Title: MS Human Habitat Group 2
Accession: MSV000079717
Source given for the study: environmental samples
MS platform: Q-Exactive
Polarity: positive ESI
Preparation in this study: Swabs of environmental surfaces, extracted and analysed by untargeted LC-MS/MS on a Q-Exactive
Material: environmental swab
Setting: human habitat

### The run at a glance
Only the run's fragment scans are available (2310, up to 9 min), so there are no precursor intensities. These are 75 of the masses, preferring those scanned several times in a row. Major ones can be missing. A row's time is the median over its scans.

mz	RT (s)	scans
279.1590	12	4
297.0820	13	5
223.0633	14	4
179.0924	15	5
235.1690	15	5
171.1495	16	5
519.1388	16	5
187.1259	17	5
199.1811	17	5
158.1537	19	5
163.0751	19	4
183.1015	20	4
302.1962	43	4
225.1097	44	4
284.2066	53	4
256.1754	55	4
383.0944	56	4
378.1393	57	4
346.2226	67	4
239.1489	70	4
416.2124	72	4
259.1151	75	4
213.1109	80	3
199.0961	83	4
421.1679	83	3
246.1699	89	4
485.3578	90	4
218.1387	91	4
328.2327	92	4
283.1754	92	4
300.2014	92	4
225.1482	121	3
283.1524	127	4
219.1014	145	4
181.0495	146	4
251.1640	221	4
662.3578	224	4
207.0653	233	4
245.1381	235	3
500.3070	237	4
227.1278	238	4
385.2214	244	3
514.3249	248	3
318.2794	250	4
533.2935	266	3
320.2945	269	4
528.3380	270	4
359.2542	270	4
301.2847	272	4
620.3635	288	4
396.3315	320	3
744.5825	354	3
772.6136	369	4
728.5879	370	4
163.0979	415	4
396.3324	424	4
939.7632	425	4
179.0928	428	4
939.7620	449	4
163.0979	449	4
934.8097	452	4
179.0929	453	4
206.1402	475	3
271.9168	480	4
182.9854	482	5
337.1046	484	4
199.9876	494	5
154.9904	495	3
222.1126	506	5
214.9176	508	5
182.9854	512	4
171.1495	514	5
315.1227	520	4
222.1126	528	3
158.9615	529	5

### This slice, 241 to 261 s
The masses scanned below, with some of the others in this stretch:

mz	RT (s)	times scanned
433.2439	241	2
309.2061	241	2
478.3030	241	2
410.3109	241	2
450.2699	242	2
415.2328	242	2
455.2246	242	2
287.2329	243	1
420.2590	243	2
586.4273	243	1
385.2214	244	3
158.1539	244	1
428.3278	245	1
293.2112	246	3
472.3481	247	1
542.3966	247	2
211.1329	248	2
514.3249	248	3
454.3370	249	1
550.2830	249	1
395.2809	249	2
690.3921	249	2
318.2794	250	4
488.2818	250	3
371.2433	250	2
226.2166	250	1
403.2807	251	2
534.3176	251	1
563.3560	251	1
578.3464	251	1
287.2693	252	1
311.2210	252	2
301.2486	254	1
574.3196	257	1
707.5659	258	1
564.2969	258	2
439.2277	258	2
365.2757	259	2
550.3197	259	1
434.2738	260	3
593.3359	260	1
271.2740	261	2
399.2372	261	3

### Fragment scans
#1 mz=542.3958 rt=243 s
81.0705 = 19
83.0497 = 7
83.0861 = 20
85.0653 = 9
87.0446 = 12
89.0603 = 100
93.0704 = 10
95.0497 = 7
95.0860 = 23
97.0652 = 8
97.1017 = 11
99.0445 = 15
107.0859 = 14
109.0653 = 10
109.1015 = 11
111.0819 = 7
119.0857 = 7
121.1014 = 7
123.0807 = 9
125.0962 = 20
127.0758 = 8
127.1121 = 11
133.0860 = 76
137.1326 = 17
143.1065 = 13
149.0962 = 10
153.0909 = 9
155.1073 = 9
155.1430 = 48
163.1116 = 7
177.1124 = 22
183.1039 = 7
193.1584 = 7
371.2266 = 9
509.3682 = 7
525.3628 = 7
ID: Small ions: 155.1430 C10H19O+, 155.1073 C9H15O2+, 149.0962 C10H13O+, 137.1326 C10H17+, 127.1121 C8H15O+, 127.0758 C7H11O2+, 125.0962 C8H13O+, 123.0807 C8H11O+, 121.1014 C9H13+, 119.0857 C9H11+, 109.1015 C8H13+, 109.0653 C7H9O+, 107.0859 C8H11+, 99.0445 C5H7O2+, 97.1017 C7H13+, 97.0652 C6H9O+, 95.0860 C7H11+, 95.0497 C6H7O+, 93.0704 C7H9+, 89.0603 C4H9O2+, 87.0446 C4H7O2+, 85.0653 C5H9O+, 83.0861 C6H11+, 83.0497 C5H7O+, 81.0705 C6H9+.

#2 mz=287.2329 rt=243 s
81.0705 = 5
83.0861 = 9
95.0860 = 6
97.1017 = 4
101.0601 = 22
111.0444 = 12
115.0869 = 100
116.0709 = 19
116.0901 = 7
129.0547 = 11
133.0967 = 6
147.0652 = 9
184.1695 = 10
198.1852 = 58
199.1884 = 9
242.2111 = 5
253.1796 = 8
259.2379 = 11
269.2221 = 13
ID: C15H31N2O3+; most likely C15H30N2O3 as [M+H]+. No structure assigned.
Peaks: 81.0705 C6H9+; 83.0861 C6H11+; 95.0860 C7H11+; 97.1017 C7H13+; 101.0601 C5H9O2+; 111.0444 C6H7O2+; 115.0869 C5H11N2O+; 116.0709 C5H10NO2+; 129.0547 C6H9O3+; 184.1695 C11H22NO+; 198.1852 C12H24NO+; 242.2111 C14H28NO2+; 259.2379 C14H31N2O2+; 269.2221 C15H29N2O2+

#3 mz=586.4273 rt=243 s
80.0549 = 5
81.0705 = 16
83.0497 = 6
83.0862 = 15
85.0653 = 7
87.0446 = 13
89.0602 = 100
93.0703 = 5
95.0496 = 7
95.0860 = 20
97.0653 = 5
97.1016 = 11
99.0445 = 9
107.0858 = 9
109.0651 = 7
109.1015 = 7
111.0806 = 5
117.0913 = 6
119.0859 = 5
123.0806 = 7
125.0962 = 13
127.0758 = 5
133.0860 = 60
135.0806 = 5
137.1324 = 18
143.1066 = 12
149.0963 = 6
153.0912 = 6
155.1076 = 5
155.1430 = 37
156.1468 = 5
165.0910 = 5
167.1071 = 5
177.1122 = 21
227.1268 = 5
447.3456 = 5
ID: Small ions: 149.0963 C10H13O+, 143.1066 C8H15O2+, 137.1324 C10H17+, 135.0806 C9H11O+, 125.0962 C8H13O+, 123.0806 C8H11O+, 119.0859 C9H11+, 117.0913 C6H13O2+, 111.0806 C7H11O+, 109.1015 C8H13+, 109.0651 C7H9O+, 107.0858 C8H11+, 99.0445 C5H7O2+, 97.1016 C7H13+, 95.0860 C7H11+, 95.0496 C6H7O+, 93.0703 C7H9+, 89.0602 C4H9O2+, 87.0446 C4H7O2+, 85.0653 C5H9O+, 83.0862 C6H11+, 83.0497 C5H7O+, 81.0705 C6H9+.

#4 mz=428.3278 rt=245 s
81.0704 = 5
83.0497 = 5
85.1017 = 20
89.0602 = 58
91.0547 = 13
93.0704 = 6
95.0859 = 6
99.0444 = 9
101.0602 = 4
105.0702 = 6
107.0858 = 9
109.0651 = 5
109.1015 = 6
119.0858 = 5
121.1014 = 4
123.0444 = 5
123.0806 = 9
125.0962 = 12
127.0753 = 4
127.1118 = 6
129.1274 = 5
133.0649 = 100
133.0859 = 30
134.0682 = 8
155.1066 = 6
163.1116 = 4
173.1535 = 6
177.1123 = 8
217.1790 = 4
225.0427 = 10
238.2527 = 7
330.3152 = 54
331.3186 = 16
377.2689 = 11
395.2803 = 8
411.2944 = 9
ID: Small ions: 127.1118 C8H15O+, 125.0962 C8H13O+, 123.0806 C8H11O+, 109.1015 C8H13+, 107.0858 C8H11+, 105.0702 C8H9+, 99.0444 C5H7O2+, 95.0859 C7H11+, 93.0704 C7H9+, 91.0547 C7H7+, 89.0602 C4H9O2+, 85.1017 C6H13+.

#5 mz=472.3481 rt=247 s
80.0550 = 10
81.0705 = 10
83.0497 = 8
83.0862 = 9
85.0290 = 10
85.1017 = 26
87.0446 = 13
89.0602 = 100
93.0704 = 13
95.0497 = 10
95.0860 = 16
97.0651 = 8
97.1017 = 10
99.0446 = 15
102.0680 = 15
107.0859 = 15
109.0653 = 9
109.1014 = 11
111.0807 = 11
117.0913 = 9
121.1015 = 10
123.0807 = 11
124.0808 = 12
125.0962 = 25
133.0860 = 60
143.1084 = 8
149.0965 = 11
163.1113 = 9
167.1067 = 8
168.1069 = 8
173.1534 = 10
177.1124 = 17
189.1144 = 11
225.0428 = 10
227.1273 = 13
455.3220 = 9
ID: C22H50NO9+; most likely C22H46O9 as [M+NH4]+. No structure assigned.
Chance of each structure for C22H46O9 [M+NH4]+: 0.18 CCCCCCOCCOCCOCCOCCOCCOCCOCCOCCO; 0.08 CCC(C)CCOCCOCCOCCOCCOCCOCCOCCOCCO; 0.74 none of these
Peaks: 81.0705 C6H9+; 83.0497 C5H7O+; 83.0862 C6H11+; 85.0290 C4H5O2+; 85.1017 C6H13+; 87.0446 C4H7O2+; 89.0602 C4H9O2+; 93.0704 C7H9+; 95.0497 C6H7O+; 95.0860 C7H11+; 97.0651 C6H9O+; 97.1017 C7H13+; 99.0446 C5H7O2+; 107.0859 C8H11+; 109.0653 C7H9O+; 109.1014 C8H13+; 111.0807 C7H11O+; 117.0913 C6H13O2+; 121.1015 C9H13+; 123.0807 C8H11O+; 125.0962 C8H13O+; 149.0965 C10H13O+; 163.1113 C11H15O+; 167.1067 C10H15O2+; 173.1534 C10H21O2+; 189.1144 C12H15NO+•; 227.1273 C12H19O4+; 455.3220 C22H47O9+

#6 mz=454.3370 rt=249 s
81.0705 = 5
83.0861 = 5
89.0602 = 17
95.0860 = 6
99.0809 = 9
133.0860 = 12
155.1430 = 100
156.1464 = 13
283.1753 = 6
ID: Best ion formula, uncertain: C22H48NO8+. This ion alone may not settle the call.
Peaks: 81.0705 C6H9+; 83.0861 C6H11+; 89.0602 C4H9O2+; 95.0860 C7H11+; 99.0809 C6H11O+; 155.1430 C10H19O+; 283.1753 C12H27O7+

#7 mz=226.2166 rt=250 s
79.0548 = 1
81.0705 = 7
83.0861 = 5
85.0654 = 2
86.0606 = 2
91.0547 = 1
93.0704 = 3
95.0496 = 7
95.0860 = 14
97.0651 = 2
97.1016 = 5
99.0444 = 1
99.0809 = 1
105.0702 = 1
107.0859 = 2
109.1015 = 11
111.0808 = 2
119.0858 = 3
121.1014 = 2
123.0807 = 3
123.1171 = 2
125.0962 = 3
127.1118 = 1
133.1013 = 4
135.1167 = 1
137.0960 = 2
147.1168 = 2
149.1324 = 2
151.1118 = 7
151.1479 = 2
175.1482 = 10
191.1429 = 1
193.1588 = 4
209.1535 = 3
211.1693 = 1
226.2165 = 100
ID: Ion formula C14H28NO+; adduct and structure open. Possibly formed in the source.
Peaks: 79.0548 C6H7+; 81.0705 C6H9+; 83.0861 C6H11+; 85.0654 C5H9O+; 86.0606 C4H8NO+; 91.0547 C7H7+; 93.0704 C7H9+; 95.0496 C6H7O+; 95.0860 C7H11+; 97.0651 C6H9O+; 97.1016 C7H13+; 99.0809 C6H11O+; 105.0702 C8H9+; 107.0859 C8H11+; 109.1015 C8H13+; 111.0808 C7H11O+; 119.0858 C9H11+; 121.1014 C9H13+; 123.0807 C8H11O+; 123.1171 C9H15+; 125.0962 C8H13O+; 127.1118 C8H15O+; 149.1324 C11H17+; 151.1479 C11H19+; 226.2165 precursor

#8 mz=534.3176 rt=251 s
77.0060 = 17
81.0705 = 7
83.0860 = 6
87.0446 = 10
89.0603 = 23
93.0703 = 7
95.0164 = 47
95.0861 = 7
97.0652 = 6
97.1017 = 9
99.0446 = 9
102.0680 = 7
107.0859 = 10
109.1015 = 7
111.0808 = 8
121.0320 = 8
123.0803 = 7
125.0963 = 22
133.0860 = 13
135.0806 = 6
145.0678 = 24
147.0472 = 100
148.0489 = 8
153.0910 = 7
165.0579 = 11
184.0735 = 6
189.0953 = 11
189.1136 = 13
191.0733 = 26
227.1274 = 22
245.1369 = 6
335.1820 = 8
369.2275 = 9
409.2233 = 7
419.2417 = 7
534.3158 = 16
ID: Small ions: 135.0806 C9H11O+, 125.0963 C8H13O+, 111.0808 C7H11O+, 109.1015 C8H13+, 107.0859 C8H11+, 99.0446 C5H7O2+, 97.1017 C7H13+, 97.0652 C6H9O+, 95.0861 C7H11+, 93.0703 C7H9+, 89.0603 C4H9O2+, 87.0446 C4H7O2+, 83.0860 C6H11+, 81.0705 C6H9+.

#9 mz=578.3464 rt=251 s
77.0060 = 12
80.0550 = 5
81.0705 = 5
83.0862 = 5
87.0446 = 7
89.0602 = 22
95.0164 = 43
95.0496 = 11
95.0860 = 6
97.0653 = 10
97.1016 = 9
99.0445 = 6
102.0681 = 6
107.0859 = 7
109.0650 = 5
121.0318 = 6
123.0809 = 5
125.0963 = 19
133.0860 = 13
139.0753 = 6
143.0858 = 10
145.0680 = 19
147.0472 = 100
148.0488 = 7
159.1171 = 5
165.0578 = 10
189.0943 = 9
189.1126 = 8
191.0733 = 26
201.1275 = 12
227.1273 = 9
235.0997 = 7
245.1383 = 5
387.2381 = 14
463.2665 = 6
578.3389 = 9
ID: Small ions: 143.0858 C11H11+, 125.0963 C8H13O+, 107.0859 C8H11+, 99.0445 C5H7O2+, 97.1016 C7H13+, 97.0653 C6H9O+, 95.0860 C7H11+, 95.0496 C6H7O+, 89.0602 C4H9O2+, 87.0446 C4H7O2+, 81.0705 C6H9+.

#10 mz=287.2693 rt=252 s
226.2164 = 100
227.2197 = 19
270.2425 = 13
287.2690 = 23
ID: C16H35N2O2+; most likely C16H34N2O2 as [M+H]+. No structure assigned.
Chance of each structure for C16H34N2O2 [M+H]+: 0.47 N-[2-(2-hydroxyethylamino)ethyl]dodecanamide, CCCCCCCCCCCC(=O)NCCNCCO; 0.05 N-(2-aminoethyl)-N-(2-hydroxyethyl)dodecanamide, CCCCCCCCCCCC(=O)N(CCN)CCO; 0.48 none of these
Peaks: 226.2164 C14H28NO+; 270.2425 C16H32NO2+; 287.2690 precursor

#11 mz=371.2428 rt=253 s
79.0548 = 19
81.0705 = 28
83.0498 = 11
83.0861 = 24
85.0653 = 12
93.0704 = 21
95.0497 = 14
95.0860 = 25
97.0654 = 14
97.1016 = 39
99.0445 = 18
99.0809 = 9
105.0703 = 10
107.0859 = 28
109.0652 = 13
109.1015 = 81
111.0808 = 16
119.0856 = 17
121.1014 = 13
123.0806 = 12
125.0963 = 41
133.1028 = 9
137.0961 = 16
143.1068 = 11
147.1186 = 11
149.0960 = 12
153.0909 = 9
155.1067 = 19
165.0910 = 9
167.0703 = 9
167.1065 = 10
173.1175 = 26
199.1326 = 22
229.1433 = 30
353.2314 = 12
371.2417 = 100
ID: Level 4: C20H35O6+.
Peaks: 79.0548 C6H7+; 81.0705 C6H9+; 83.0498 C5H7O+; 83.0861 C6H11+; 85.0653 C5H9O+; 93.0704 C7H9+; 95.0497 C6H7O+; 95.0860 C7H11+; 97.0654 C6H9O+; 97.1016 C7H13+; 99.0445 C5H7O2+; 99.0809 C6H11O+; 105.0703 C8H9+; 107.0859 C8H11+; 109.0652 C7H9O+; 109.1015 C8H13+; 111.0808 C7H11O+; 119.0856 C9H11+; 121.1014 C9H13+; 123.0806 C8H11O+; 125.0963 C8H13O+; 137.0961 C9H13O+; 143.1068 C8H15O2+; 149.0960 C10H13O+; 153.0909 C9H13O2+; 155.1067 C9H15O2+; 165.0910 C10H13O2+; 167.0703 C9H11O3+; 167.1065 C10H15O2+; 173.1175 C9H17O3+; 199.1326 C11H19O3+; 229.1433 C12H21O4+; 353.2314 C20H33O5+; 371.2417 precursor

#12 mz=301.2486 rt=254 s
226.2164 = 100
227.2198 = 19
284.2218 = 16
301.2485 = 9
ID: C16H33N2O3+; most likely C16H32N2O3 as [M+H]+. No structure assigned.
Chance of each structure for C16H32N2O3 [M+H]+: 0.15 2-[2-(dodecanoylamino)ethylamino]acetic acid, CCCCCCCCCCCC(=O)NCCNCC(=O)O; 0.85 none of these
Peaks: 226.2164 C14H28NO+; 284.2218 C16H30NO3+; 301.2485 precursor

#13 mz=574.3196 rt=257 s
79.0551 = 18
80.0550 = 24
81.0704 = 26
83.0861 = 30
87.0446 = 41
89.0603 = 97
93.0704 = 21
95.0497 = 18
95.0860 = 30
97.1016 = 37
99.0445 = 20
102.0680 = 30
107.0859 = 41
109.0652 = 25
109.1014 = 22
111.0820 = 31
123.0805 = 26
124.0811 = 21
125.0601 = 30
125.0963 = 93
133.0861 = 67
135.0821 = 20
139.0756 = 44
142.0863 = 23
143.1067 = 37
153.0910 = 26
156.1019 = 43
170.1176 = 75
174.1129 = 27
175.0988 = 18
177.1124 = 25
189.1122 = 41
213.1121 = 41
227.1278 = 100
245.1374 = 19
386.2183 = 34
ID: Formula candidates: C28H48NO11+, score 0.18. Small ions: 174.1129 C8H16NO3+, 156.1019 C8H14NO2+, 143.1067 C8H15O2+, 142.0863 C7H12NO2+, 125.0963 C8H13O+, 125.0601 C7H9O2+, 123.0805 C8H11O+, 109.1014 C8H13+, 109.0652 C7H9O+, 107.0859 C8H11+, 99.0445 C5H7O2+, 97.1016 C7H13+, 95.0860 C7H11+, 95.0497 C6H7O+, 93.0704 C7H9+, 89.0603 C4H9O2+, 87.0446 C4H7O2+, 83.0861 C6H11+, 81.0704 C6H9+.

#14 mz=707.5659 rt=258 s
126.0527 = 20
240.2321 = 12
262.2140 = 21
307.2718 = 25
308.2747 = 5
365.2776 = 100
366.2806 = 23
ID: Ion formula C38H76N4NaO6+; adduct and structure open. Likely class: Carboxylic acids and derivatives.
Peaks: 126.0527 C4H9NNaO2+; 240.2321 C15H30NO+

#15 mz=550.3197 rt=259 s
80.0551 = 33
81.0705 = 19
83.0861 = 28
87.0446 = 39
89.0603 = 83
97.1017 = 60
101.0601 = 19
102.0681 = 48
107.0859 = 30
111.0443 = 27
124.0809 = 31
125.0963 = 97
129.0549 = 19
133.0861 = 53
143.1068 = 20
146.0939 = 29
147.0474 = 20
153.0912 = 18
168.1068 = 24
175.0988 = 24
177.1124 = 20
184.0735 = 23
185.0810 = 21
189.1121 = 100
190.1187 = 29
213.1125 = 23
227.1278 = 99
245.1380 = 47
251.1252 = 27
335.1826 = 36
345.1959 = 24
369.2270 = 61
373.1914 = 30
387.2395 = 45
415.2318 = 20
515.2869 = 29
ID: Ion formula C24H49NNaO11+; adduct and structure open. This ion alone may not settle the call.
Peaks: 81.0705 C6H9+; 83.0861 C6H11+; 87.0446 C4H7O2+; 89.0603 C4H9O2+; 97.1017 C7H13+; 101.0601 C5H9O2+; 107.0859 C8H11+; 111.0443 C6H7O2+; 125.0963 C8H13O+; 129.0549 C6H9O3+; 143.1068 C8H15O2+; 153.0912 C9H13O2+; 175.0988 C11H13NO+•; 185.0810 C9H13O4+; 189.1121 C9H17O4+; 213.1125 C11H17O4+; 227.1278 C12H19O4+; 245.1380 C12H21O5+

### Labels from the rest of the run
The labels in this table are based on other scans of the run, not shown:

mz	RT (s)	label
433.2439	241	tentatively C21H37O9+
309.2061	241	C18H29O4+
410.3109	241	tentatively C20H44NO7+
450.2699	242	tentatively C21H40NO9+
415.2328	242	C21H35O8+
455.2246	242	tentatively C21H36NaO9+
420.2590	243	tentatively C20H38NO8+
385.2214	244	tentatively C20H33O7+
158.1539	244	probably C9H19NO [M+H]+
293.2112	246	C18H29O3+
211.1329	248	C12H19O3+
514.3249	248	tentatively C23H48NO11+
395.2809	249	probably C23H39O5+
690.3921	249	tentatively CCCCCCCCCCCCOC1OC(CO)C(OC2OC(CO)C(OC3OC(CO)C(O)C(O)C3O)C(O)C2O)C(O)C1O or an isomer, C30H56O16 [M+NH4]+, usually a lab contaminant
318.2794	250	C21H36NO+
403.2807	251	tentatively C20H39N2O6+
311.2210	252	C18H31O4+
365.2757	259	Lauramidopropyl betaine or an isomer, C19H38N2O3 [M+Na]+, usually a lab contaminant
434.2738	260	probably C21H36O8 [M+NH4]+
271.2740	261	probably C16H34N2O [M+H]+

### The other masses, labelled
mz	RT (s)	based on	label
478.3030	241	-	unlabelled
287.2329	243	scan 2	probably C15H30N2O3 [M+H]+
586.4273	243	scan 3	unlabelled
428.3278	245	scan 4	unlabelled
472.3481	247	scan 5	probably C22H46O9 [M+NH4]+
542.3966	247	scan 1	unlabelled
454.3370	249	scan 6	tentatively C22H48NO8+
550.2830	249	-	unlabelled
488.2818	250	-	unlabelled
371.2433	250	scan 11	C20H35O6+
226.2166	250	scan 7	probably C14H28NO+
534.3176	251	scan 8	unlabelled
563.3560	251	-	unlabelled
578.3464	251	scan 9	unlabelled
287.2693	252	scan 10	probably C16H34N2O2 [M+H]+
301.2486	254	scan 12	probably C16H32N2O3 [M+H]+
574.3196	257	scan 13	unlabelled
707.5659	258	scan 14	C38H76N4NaO6+
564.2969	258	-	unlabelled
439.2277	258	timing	probably [M+Na]+ of the molecule that gives 434.2738 (C21H36O8)
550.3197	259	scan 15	probably C24H49NNaO11+
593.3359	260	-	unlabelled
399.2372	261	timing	probably [M+H-H2O]+ of the molecule that gives 434.2738 (C21H36O8)

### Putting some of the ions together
- At 260 s, 3 masses probably come from one molecule, C21H36O8: 434.2738 [M+NH4]+, 439.2277 [M+Na]+ and 399.2372 [M+H-H2O]+.